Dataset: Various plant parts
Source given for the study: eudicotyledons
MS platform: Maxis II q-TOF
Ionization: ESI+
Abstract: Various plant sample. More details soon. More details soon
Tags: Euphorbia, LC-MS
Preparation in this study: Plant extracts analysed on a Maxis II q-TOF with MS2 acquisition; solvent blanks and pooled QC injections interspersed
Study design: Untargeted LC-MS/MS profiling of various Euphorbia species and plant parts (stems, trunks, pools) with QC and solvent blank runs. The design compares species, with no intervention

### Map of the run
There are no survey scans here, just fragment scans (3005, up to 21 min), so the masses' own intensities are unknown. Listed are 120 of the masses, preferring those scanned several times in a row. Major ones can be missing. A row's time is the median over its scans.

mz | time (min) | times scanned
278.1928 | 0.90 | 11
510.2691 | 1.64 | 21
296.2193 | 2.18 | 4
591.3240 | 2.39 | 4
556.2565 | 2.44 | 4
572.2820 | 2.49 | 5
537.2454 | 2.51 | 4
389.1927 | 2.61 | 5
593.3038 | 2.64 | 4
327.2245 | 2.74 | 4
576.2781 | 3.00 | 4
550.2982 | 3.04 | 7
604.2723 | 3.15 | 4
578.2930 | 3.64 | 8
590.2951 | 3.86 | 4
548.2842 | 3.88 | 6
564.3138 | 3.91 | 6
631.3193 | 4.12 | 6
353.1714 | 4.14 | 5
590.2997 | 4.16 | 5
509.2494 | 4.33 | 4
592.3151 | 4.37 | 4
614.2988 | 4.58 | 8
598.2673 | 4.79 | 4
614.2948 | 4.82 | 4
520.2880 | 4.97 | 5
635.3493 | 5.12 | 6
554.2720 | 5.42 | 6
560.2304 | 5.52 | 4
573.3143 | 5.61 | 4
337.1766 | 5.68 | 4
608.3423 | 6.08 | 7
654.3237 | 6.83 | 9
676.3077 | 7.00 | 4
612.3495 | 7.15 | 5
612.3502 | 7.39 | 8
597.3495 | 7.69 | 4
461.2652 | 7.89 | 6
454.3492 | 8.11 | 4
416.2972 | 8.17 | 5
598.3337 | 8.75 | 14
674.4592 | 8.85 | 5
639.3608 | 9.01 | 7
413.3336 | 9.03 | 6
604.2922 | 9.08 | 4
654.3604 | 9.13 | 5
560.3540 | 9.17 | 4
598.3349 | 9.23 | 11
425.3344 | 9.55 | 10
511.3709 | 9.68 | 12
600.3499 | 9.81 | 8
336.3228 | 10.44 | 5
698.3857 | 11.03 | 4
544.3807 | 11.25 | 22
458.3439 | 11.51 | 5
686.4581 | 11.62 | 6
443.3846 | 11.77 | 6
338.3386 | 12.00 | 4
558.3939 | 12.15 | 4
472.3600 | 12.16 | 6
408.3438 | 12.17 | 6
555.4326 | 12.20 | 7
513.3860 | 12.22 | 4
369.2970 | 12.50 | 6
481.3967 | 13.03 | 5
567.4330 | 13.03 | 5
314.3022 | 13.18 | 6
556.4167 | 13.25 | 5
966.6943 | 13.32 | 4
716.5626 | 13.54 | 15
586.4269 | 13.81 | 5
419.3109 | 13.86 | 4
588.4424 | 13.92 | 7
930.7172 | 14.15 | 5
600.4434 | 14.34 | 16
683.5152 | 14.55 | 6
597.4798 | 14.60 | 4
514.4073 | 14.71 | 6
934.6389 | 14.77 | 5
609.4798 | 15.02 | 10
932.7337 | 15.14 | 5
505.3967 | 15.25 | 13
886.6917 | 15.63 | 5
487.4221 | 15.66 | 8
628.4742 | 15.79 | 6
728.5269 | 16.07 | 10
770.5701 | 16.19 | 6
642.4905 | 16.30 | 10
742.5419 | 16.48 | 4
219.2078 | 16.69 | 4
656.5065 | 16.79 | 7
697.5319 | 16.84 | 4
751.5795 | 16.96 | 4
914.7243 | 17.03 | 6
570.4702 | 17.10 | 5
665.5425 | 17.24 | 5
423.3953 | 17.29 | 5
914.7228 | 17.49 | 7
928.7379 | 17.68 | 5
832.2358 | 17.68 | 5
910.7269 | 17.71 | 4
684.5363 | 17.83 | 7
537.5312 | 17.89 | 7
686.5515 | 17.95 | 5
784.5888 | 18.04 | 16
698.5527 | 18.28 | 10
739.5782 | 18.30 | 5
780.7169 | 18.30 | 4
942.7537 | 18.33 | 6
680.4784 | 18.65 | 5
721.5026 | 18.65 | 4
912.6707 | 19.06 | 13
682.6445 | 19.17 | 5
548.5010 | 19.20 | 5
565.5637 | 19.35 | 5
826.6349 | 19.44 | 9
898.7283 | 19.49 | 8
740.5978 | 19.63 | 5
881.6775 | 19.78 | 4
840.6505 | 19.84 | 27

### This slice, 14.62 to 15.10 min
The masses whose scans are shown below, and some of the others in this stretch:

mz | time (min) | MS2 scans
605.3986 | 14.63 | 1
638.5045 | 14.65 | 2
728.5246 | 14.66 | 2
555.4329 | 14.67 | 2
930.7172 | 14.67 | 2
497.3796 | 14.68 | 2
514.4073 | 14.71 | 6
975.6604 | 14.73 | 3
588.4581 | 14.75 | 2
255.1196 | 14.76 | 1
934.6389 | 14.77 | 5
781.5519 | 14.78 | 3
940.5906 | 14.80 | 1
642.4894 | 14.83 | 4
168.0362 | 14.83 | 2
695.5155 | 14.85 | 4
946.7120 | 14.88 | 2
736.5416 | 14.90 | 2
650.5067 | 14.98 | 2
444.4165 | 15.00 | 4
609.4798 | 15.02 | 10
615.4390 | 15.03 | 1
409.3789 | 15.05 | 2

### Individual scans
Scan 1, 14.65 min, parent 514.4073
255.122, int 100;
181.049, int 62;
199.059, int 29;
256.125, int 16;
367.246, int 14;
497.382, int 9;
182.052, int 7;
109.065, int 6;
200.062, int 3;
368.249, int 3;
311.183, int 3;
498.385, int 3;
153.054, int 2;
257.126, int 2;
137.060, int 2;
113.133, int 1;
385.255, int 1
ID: Ion C29H56NO6+, likely [M+NH4]+ of C29H52O6; structure open.
Annotated peaks:
  497.382: C29H53O6+ loss of NH3
  255.122: C13H19O5+
  199.059: C9H11O5+
  181.049: C9H9O4+
  109.065: C7H9O+

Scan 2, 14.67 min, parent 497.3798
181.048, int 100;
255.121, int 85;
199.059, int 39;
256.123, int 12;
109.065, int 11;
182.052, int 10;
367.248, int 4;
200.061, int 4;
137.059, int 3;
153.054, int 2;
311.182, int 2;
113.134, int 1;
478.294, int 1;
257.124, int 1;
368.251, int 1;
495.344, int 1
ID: Elutes with scan 1, and the two masses fit one molecule, C29H52O6, as [M+NH4]+ there and [M+H]+ here. That would make the ion C29H53O6+.
Annotated peaks:
  367.248: C21H35O5+ loss of C8H18O
  255.121: C13H19O5+
  199.059: C9H11O5+
  181.048: C9H9O4+
  109.065: C7H9O+

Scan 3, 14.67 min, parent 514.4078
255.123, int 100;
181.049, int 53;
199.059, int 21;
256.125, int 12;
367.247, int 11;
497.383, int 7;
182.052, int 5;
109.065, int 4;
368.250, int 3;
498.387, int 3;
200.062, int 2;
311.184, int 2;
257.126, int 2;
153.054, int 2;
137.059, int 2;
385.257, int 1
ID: Ion C29H56NO6+, likely [M+NH4]+ of C29H52O6; structure open.
Annotated peaks:
  497.383: C29H53O6+ loss of NH3
  255.123: C13H19O5+
  199.059: C9H11O5+
  181.049: C9H9O4+
  109.065: C7H9O+

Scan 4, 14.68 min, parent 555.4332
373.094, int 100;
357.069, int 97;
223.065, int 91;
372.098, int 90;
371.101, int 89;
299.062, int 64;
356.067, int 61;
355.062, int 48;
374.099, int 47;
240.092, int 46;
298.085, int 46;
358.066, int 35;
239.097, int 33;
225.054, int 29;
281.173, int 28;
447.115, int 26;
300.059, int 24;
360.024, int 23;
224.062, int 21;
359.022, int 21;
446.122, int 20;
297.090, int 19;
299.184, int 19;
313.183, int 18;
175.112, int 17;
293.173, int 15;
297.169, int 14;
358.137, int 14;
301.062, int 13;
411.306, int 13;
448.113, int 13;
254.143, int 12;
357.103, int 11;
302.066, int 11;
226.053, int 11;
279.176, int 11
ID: Tentative composition C31H59N2O6+. This ion alone may not settle the call. Much of the strong signal is not assigned to this ion.

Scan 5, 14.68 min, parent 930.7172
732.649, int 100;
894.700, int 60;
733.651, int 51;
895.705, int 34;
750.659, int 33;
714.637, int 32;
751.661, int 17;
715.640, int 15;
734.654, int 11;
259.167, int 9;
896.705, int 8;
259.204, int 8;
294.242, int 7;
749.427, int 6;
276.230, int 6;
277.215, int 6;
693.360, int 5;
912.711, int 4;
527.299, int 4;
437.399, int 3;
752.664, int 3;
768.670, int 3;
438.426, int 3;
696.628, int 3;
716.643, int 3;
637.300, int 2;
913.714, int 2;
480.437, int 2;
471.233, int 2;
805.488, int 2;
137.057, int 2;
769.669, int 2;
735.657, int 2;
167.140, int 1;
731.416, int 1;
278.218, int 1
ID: Mass differences fit 2 H2O to 894.700, C6H12O6 to 750.659. Formula: undetermined. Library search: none.

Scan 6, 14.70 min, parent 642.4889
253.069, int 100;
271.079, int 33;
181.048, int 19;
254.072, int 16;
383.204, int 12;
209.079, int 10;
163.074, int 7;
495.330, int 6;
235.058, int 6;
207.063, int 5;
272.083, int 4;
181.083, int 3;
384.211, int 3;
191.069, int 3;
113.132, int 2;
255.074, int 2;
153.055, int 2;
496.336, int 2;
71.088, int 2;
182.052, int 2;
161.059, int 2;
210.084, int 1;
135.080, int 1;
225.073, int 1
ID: Ion C36H68NO8+, likely [M+NH4]+ of C36H64O8; structure open.
Annotated peaks:
  271.079: C12H15O7+
  253.069: C12H13O6+
  235.058: C12H11O5+
  209.079: C11H13O4+
  207.063: C11H11O4+
  181.048: C9H9O4+
  163.074: C10H11O2+

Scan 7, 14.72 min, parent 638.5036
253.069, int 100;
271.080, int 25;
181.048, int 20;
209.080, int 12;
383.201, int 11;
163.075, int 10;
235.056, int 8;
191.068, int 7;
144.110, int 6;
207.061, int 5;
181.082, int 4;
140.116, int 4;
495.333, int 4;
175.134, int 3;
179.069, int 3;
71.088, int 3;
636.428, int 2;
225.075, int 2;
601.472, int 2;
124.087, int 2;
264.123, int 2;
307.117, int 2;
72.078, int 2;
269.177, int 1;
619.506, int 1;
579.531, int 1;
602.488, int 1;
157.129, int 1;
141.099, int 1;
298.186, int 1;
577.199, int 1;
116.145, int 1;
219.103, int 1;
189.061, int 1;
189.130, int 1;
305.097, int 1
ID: Tentative composition C37H68NO7+. A better scan would help confirm this.
Annotated peaks:
  271.080: C12H15O7+
  253.069: C12H13O6+
  209.080: C11H13O4+
  191.068: C11H11O3+
  181.048: C9H9O4+
  163.075: C10H11O2+

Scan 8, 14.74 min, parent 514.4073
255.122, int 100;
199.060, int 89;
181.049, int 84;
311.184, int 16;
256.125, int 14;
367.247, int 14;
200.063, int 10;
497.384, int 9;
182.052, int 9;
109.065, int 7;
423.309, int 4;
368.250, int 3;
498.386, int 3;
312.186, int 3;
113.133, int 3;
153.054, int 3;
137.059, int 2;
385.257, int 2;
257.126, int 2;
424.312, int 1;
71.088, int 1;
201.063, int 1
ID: Ion C29H56NO6+, likely [M+NH4]+ of C29H52O6; structure open.
Annotated peaks:
  497.384: C29H53O6+ loss of NH3
  255.122: C13H19O5+
  199.060: C9H11O5+
  181.049: C9H9O4+
  109.065: C7H9O+

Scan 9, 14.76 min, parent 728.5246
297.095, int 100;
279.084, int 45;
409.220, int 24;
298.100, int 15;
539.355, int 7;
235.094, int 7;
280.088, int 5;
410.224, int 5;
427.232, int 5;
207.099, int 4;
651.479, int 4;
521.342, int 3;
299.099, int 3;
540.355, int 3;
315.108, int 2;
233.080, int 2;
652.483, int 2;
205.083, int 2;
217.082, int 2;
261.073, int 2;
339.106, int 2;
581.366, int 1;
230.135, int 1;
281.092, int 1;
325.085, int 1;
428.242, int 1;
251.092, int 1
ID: Tentative formulas, best first: C40H75NO8P+, score 0.33. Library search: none.

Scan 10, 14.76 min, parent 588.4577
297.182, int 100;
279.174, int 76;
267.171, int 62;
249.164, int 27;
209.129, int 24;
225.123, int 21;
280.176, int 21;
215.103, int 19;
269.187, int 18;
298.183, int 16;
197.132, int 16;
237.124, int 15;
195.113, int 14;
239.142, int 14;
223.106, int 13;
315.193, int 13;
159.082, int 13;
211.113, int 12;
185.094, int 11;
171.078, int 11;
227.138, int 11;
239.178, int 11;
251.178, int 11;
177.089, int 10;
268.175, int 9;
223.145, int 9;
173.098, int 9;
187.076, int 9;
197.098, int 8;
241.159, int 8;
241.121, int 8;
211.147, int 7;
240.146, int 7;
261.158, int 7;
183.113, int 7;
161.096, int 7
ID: Ion C36H62NO5+, likely [M+NH4]+ of C36H58O5; structure open.
Annotated peaks:
  315.193: C20H27O3+
  297.182: C20H25O2+
  279.174: C20H23O+
  269.187: C19H25O+
  267.171: C19H23O+
  251.178: C19H23+
  249.164: C19H21+
  241.159: C17H21O+
  241.121: C16H17O2+
  239.178: C18H23+
  239.142: C17H19O+
  237.124: C17H17O+
  211.147: C16H19+
  211.113: C15H15O+
  197.132: C15H17+
  197.098: C14H13O+
  187.076: C12H11O2+
  185.094: C13H13O+
  177.089: C11H13O2+
  173.098: C12H13O+
  171.078: C12H11O+
  161.096: C11H13O+
  159.082: C11H11O+

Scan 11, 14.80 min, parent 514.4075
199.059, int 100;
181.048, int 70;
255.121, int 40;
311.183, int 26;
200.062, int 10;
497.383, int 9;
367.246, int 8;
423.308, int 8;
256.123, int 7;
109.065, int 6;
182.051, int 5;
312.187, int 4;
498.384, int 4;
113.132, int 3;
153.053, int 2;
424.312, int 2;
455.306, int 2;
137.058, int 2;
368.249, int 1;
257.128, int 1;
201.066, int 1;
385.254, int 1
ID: Ion C29H56NO6+, likely [M+NH4]+ of C29H52O6; structure open.
Annotated peaks:
  497.383: C29H53O6+ loss of NH3
  255.121: C13H19O5+
  199.059: C9H11O5+
  181.048: C9H9O4+
  109.065: C7H9O+

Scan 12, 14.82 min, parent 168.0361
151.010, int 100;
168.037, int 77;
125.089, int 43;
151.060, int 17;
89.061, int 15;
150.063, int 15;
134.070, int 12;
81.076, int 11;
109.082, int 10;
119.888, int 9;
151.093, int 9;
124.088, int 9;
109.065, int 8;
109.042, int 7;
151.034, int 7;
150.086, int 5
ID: Mass differences fit NH3 to 151.010. Formula: undetermined. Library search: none.

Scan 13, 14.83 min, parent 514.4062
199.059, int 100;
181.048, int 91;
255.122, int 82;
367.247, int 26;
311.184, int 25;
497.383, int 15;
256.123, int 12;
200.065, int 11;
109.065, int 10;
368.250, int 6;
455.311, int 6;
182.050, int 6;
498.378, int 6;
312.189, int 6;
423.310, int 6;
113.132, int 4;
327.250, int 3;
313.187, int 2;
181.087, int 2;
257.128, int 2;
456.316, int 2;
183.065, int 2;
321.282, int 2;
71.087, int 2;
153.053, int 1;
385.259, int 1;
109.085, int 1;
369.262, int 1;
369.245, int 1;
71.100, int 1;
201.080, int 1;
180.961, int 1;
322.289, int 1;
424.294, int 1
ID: Ion C29H56NO6+, likely [M+NH4]+ of C29H52O6; structure open.
Annotated peaks:
  498.378: C28H52NO6+ loss of CH4
  497.383: C29H53O6+ loss of NH3
  255.122: C13H19O5+
  199.059: C9H11O5+
  181.048: C9H9O4+
  109.065: C7H9O+

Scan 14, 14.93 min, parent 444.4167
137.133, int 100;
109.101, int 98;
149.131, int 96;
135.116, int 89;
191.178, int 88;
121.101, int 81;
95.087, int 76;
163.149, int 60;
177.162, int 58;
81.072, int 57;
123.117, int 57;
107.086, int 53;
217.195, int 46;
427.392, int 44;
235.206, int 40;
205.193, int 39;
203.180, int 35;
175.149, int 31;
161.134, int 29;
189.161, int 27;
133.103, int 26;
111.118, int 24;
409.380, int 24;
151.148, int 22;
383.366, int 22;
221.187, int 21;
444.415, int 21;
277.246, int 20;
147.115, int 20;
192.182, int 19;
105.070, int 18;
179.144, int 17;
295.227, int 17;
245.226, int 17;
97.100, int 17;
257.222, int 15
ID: Ion formula C30H54NO+; adduct and structure open. A better scan would help confirm this.
Annotated peaks:
  444.415: C30H54NO+ (precursor)
  427.392: C30H51O+ loss of NH3
  409.380: C30H49+ loss of H2O + NH3
  383.366: C28H47+ loss of C2H7NO
  245.226: C18H29+ loss of C12H25NO
  235.206: C16H27O+
  217.195: C16H25+
  205.193: C15H25+
  203.180: C15H23+
  191.178: C14H23+
  189.161: C14H21+
  179.144: C12H19O+
  177.162: C13H21+
  175.149: C13H19+
  163.149: C12H19+
  161.134: C12H17+
  151.148: C11H19+
  149.131: C11H17+
  147.115: C11H15+
  137.133: C10H17+
  135.116: C10H15+
  123.117: C9H15+
  121.101: C9H13+
  111.118: C8H15+
  109.101: C8H13+
  107.086: C8H11+
  105.070: C8H9+
  97.100: C7H13+
  95.087: C7H11+

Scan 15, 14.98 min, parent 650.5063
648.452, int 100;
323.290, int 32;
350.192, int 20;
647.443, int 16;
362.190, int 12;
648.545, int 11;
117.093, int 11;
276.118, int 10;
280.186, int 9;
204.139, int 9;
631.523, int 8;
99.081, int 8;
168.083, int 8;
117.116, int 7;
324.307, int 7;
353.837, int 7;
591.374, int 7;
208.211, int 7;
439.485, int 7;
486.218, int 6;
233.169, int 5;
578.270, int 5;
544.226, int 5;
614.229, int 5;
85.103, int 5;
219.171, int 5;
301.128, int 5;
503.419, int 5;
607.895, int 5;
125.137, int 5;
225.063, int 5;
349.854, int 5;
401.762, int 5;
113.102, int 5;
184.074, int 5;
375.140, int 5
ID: Tentative composition C38H68NO7+. A better scan would help confirm this. Much of the strong signal is not assigned to this ion.

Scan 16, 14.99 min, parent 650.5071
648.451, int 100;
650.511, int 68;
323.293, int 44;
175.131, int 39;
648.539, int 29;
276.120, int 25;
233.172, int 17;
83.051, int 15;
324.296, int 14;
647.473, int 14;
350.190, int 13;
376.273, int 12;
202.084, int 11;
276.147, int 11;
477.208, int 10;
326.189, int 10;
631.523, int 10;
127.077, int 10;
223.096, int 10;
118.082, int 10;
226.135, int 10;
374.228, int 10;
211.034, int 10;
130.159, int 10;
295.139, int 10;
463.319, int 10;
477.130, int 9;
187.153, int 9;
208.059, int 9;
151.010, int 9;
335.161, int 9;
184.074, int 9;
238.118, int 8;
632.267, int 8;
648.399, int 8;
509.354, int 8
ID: Fragments with one fitting formula: 130.159 C8H20N+, 127.077 C7H11O2+. Formula: undetermined. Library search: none.

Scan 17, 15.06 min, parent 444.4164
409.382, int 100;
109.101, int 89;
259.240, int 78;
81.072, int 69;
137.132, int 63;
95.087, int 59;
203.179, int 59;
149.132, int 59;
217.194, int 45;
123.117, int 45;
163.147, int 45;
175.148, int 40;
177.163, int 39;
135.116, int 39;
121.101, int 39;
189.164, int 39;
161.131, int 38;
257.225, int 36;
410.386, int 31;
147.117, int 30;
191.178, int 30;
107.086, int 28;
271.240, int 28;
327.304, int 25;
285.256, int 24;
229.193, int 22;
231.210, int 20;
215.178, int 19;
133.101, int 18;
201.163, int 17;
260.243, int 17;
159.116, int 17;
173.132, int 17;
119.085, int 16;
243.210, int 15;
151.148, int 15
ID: Ion C30H54NO+, likely [M+NH4]+ of C30H50O; structure open. A better scan would help confirm this.
Annotated peaks:
  409.382: C30H49+ loss of H2O + NH3
  327.304: C24H39+ loss of C6H15NO
  285.256: C21H33+ loss of C9H21NO
  271.240: C20H31+ loss of C10H23NO
  259.240: C19H31+ loss of C11H23NO
  257.225: C19H29+ loss of C11H25NO
  243.210: C18H27+
  231.210: C17H27+
  229.193: C17H25+
  217.194: C16H25+
  215.178: C16H23+
  203.179: C15H23+
  201.163: C15H21+
  191.178: C14H23+
  189.164: C14H21+
  177.163: C13H21+
  175.148: C13H19+
  173.132: C13H17+
  163.147: C12H19+
  161.131: C12H17+
  159.116: C12H15+
  151.148: C11H19+
  149.132: C11H17+
  147.117: C11H15+
  137.132: C10H17+
  135.116: C10H15+
  133.101: C10H13+
  123.117: C9H15+
  121.101: C9H13+
  119.085: C9H11+
  109.101: C8H13+
  107.086: C8H11+
  95.087: C7H11+
Candidates, with the chance of each:
  2,3-Oxidosqualene, CC(C)=CCCC(C)=CCCC(C)=CCCC=C(C)CCC=C(C)CCC1OC1(C)C as [M+NH4]+ 16%
  C=CC(C)(O)CCC=C(C)CCC=C(C)CCC=C(C)CCC=C(C)CCC=C(C)C as [M+NH4]+ 3%
  12-hydroxysqualene, CC(C)=CCCC(C)=CCCC(C)=CCC(O)C=C(C)CCC=C(C)CCC=C(C)C as [M+NH4]+ 3%
  CC(C)=CCCC(C)(O)C1CCC2(C)C1CCC1C3(C)CCC(N)C(C)(C)C3CCC12C as [M+H]+ 3%
  none of these 75%

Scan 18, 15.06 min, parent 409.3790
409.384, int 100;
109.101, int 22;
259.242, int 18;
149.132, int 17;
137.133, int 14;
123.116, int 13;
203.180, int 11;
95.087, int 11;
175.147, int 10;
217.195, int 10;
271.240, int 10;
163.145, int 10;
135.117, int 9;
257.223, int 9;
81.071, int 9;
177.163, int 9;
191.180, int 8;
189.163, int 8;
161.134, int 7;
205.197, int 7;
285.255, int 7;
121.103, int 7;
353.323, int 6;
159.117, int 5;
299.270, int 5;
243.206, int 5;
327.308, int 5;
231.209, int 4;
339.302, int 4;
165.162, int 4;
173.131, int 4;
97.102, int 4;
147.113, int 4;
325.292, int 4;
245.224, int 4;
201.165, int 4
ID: Tentative composition C30H49+.
Annotated peaks:
  409.384: C30H49+ (precursor)
  353.323: C26H41+ loss of C4H8
  339.302: C25H39+ loss of C5H10
  325.292: C24H37+ loss of C6H12
  299.270: C22H35+ loss of C8H14
  285.255: C21H33+ loss of C9H16
  271.240: C20H31+ loss of C10H18
  259.242: C19H31+ loss of C11H18
  245.224: C18H29+ loss of C12H20
  231.209: C17H27+ loss of C13H22
  217.195: C16H25+ loss of C14H24
  205.197: C15H25+
  203.180: C15H23+
  201.165: C15H21+
  191.180: C14H23+
  189.163: C14H21+
  177.163: C13H21+
  175.147: C13H19+
  173.131: C13H17+
  165.162: C12H21+
  159.117: C12H15+
  149.132: C11H17+
  137.133: C10H17+
  135.117: C10H15+
  123.116: C9H15+
  109.101: C8H13+
  97.102: C7H13+
  95.087: C7H11+
  81.071: C6H9+

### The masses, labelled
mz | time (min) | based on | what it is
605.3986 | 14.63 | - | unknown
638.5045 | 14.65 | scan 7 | tentatively C37H68NO7+
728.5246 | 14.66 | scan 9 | unknown
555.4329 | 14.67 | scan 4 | tentatively C31H59N2O6+ (the spectrum may be mixed)
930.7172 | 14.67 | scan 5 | unknown
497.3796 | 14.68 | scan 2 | probably C29H52O6 [M+H]+
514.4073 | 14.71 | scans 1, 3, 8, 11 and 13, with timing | probably [M+NH4]+ of the molecule that gives 497.3796 (C29H52O6)
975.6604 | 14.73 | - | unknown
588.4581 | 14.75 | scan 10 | probably C36H58O5 [M+NH4]+
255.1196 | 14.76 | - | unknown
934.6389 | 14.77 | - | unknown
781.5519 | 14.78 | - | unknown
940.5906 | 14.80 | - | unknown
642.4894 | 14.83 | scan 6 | probably C36H64O8 [M+NH4]+
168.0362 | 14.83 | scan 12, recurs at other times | unknown (perhaps background, or a peak's tail)
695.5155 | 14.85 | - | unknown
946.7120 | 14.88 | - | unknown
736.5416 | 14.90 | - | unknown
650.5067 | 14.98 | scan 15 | tentatively C38H68NO7+ (the spectrum may be mixed)
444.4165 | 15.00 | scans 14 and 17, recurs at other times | probably C30H50O [M+NH4]+ (perhaps background, or a peak's tail)
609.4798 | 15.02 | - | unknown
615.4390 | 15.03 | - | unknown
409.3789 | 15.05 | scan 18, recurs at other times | tentatively C30H49+ (perhaps background, or a peak's tail)

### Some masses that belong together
- At 14.68 min, 2 masses probably come from one molecule, C29H52O6: 497.3796 [M+H]+ and 514.4073 [M+NH4]+.